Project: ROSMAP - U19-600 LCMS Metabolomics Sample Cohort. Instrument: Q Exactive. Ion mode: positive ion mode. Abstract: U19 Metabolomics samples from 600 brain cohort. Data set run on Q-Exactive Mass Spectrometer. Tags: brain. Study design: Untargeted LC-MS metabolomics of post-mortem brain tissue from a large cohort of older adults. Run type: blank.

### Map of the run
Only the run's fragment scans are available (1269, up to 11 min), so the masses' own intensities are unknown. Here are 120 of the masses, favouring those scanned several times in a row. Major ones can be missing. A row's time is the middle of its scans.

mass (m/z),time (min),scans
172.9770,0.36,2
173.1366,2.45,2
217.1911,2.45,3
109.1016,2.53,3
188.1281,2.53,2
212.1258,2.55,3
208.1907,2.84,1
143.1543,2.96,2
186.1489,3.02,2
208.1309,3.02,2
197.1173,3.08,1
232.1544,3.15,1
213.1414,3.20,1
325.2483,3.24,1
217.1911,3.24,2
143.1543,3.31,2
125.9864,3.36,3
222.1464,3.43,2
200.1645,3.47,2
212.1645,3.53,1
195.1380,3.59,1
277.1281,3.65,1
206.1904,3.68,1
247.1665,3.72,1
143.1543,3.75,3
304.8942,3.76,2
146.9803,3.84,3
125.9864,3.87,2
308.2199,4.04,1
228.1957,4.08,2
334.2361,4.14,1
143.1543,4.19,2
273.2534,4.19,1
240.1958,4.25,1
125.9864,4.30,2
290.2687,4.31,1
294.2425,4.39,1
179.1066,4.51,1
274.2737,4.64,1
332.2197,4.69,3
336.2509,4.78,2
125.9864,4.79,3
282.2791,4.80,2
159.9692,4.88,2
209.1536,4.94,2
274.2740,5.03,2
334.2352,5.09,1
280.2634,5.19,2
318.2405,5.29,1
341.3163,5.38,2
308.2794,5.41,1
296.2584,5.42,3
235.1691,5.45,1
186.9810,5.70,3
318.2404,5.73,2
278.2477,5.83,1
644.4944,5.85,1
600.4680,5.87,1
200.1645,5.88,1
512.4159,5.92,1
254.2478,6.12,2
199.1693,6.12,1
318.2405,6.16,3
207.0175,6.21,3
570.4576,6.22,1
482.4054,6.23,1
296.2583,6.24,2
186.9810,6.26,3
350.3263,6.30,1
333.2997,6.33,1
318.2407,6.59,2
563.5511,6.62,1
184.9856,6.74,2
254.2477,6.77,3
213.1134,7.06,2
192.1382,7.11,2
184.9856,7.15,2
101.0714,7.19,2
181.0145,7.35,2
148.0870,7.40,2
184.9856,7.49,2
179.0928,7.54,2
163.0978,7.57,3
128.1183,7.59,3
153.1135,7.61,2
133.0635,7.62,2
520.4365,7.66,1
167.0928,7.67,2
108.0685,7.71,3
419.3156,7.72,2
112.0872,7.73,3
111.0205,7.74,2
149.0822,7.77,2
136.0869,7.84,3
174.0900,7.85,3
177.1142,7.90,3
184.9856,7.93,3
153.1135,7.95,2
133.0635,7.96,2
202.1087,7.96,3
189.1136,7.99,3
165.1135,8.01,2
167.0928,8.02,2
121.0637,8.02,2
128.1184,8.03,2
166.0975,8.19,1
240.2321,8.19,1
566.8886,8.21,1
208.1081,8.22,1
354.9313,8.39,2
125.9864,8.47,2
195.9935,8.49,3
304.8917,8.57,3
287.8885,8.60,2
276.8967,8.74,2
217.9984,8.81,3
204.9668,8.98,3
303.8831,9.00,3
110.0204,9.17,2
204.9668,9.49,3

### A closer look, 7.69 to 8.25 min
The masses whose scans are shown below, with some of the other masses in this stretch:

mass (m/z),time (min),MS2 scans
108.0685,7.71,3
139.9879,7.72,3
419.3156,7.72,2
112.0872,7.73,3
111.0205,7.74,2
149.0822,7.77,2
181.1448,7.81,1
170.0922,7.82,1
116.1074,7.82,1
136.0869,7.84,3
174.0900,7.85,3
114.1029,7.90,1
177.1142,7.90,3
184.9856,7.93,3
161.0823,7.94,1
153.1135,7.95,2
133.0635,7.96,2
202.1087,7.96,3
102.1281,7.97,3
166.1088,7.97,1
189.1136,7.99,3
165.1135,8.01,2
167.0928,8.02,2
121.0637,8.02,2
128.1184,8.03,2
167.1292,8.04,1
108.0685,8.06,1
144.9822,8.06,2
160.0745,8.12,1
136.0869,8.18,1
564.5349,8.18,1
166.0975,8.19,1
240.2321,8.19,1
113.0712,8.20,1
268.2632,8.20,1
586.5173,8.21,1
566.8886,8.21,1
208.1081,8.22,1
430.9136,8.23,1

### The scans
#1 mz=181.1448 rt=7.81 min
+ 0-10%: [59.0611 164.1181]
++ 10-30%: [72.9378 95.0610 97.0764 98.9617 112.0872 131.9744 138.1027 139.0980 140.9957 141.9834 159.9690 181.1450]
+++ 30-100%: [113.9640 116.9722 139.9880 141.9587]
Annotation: Ion formula C9H17N4+; adduct and structure open. This ion alone may not settle the call. Much of the strong signal is not assigned to this ion.

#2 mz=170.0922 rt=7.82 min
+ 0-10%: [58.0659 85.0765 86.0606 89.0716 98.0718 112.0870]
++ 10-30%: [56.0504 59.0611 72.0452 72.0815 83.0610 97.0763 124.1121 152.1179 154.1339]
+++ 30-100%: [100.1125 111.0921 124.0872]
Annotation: Ion C7H12N3O2+, likely [M+H]+ of C7H11N3O2; structure open.
Structure candidates, most likely first:
1-Methyl-L-histidine, Cn1cnc(CC(N)C(=O)O)c1 as [M+H]+ (6%)
3-methylhistidine, C[n+]1c[nH]cc1CC(N)C(=O)O as [M+H]+ (6%)
2-(1H-imidazol-5-ylmethylamino)propanoic acid, CC(NCc1cnc[nH]1)C(=O)O as [M+H]+ (4%)
none of these (84%)
Annotated peaks:
56.0504: C3H6N+
58.0659: C3H8N+
59.0611: C2H7N2+
72.0452: C3H6NO+
72.0815: C4H10N+
83.0610: C4H7N2+
85.0765: C4H9N2+
86.0606: C4H8NO+
89.0716: C3H9N2O+
97.0763: C5H9N2+
98.0718: C4H8N3+
111.0921: C6H11N2+
112.0870: C5H10N3+
124.0872: C6H10N3+

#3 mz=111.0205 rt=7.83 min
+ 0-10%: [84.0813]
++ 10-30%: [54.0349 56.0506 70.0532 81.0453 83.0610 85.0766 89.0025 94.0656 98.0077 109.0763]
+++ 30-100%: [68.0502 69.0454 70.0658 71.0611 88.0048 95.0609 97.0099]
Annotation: Unknown.

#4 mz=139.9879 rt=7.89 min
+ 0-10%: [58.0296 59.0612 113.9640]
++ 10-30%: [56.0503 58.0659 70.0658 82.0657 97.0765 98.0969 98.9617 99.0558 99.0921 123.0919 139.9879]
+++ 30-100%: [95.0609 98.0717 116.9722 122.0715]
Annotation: Likely inorganic or metal-containing ion. A better scan would help confirm this.

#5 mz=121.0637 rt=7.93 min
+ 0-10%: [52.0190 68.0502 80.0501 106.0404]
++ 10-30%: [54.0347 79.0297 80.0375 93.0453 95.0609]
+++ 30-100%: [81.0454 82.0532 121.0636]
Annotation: No confident match or formula.

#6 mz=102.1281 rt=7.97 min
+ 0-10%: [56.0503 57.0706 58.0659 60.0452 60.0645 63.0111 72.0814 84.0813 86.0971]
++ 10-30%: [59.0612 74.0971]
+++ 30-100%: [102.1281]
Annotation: Ion formula C6H16N+; adduct and structure open.

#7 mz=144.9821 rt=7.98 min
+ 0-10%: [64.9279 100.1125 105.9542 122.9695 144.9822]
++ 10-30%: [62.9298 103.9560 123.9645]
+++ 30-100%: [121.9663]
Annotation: Likely inorganic or metal-containing ion.

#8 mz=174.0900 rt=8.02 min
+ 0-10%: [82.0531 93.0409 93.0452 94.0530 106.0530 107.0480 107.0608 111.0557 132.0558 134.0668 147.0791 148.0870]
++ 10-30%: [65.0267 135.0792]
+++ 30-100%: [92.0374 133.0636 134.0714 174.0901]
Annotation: Mass differences fit HCN to 147.0791.

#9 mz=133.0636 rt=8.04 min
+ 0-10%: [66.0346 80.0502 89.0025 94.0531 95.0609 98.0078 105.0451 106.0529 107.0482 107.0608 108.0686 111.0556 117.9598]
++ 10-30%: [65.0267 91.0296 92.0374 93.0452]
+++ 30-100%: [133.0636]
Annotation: Mass differences fit HCN to 106.0529.

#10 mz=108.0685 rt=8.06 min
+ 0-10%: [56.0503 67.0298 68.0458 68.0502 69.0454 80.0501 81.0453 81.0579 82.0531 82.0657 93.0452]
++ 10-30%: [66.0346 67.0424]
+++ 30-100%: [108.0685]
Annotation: Mass differences fit HCN to 81.0579.

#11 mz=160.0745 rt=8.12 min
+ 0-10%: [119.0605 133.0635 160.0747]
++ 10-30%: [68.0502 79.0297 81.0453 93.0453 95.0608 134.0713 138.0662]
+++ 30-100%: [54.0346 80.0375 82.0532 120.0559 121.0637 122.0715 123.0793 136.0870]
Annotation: Unknown.

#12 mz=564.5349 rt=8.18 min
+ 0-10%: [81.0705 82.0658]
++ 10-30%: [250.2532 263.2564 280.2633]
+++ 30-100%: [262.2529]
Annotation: Tentatively the lipid Cer 36:2;O2 (C36H69NO3, [M+H]+).
Annotated peaks:
82.0658: C5H8N+
250.2532: C17H32N+
262.2529: C18H32N+
280.2633: C18H34NO+

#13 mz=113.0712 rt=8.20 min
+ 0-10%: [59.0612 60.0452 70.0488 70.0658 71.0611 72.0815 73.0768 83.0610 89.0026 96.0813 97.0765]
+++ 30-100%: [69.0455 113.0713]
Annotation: Ion C5H9N2O+, likely [M+H]+ of C5H8N2O; structure open.
Structure candidates for C5H8N2O [M+H]+, most likely first:
OCCn1ccnc1 (28%)
none of these (72%)
Annotated peaks:
59.0612: C2H7N2+
60.0452: C2H6NO+
69.0455: C3H5N2+
70.0658: C4H8N+
83.0610: C4H7N2+
113.0713: precursor

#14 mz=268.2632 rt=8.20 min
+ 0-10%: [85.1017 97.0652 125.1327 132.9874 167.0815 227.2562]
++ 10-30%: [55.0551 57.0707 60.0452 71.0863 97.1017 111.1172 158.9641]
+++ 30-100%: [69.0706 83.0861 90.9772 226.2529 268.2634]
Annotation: Best ion formula, uncertain: C17H34NO+.
Structure candidates for C17H33NO [M+H]+, most likely first:
N-[(E)-pentadec-2-enyl]acetamide, CCCCCCCCCCCCC=CCNC(C)=O (28%)
none of these (72%)
Annotated peaks:
55.0551: C4H7+
57.0707: C4H9+
60.0452: C2H6NO+
69.0706: C5H9+
71.0863: C5H11+
83.0861: C6H11+
85.1017: C6H13+
97.0652: C6H9O+
97.1017: C7H13+
111.1172: C8H15+
125.1327: C9H17+
226.2529: C15H32N+
268.2634: precursor

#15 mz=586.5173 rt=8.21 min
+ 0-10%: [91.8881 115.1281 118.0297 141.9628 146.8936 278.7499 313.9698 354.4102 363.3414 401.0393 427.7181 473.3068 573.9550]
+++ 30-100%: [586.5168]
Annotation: Comes out with scan 12, and the two masses fit one molecule, C36H69NO3, as [M+H]+ there and [M+Na]+ here. So this ion is probably C36H69NNaO3+.

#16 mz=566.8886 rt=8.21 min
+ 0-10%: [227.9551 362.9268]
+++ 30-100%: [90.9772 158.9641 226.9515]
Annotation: Likely salt cluster ion.

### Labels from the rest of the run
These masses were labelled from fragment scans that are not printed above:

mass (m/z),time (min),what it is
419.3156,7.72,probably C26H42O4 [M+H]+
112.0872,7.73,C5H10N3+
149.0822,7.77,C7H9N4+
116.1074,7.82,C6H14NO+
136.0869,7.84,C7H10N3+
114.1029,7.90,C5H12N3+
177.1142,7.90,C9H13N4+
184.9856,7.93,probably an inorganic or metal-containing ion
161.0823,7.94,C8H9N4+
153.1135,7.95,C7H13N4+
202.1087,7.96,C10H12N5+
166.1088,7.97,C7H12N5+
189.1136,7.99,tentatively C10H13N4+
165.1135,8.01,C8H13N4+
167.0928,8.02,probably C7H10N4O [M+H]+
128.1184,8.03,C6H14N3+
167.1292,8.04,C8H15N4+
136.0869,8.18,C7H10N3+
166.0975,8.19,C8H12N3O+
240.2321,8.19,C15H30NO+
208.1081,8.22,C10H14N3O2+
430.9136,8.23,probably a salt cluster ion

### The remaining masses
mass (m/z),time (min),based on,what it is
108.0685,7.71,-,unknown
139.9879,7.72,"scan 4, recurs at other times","probably an inorganic or metal-containing ion (perhaps background, or a peak's tail)"
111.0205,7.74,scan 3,unknown
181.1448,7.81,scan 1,probably C9H17N4+ (the spectrum may be mixed)
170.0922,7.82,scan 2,probably C7H11N3O2 [M+H]+
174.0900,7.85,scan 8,unknown
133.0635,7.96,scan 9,unknown
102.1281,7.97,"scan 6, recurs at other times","probably C6H16N+ (perhaps background, or a peak's tail)"
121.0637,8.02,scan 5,unknown
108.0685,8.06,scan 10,unknown
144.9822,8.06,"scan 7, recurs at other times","probably an inorganic or metal-containing ion (perhaps background, or a peak's tail)"
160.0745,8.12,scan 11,unknown
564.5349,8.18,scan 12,"tentatively Cer 36:2;O2, C36H69NO3 [M+H]+"
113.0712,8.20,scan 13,probably C5H8N2O [M+H]+
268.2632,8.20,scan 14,tentatively C17H34NO+
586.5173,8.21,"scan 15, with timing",probably [M+Na]+ of the molecule that gives 564.5349 (tentatively Cer 36:2;O2)
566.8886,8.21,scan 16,probably a salt cluster ion

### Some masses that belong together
- At 8.18 min, 2 masses probably come from one molecule, tentatively Cer 36:2;O2 (C36H69NO3): 564.5349 [M+H]+ and 586.5173 [M+Na]+.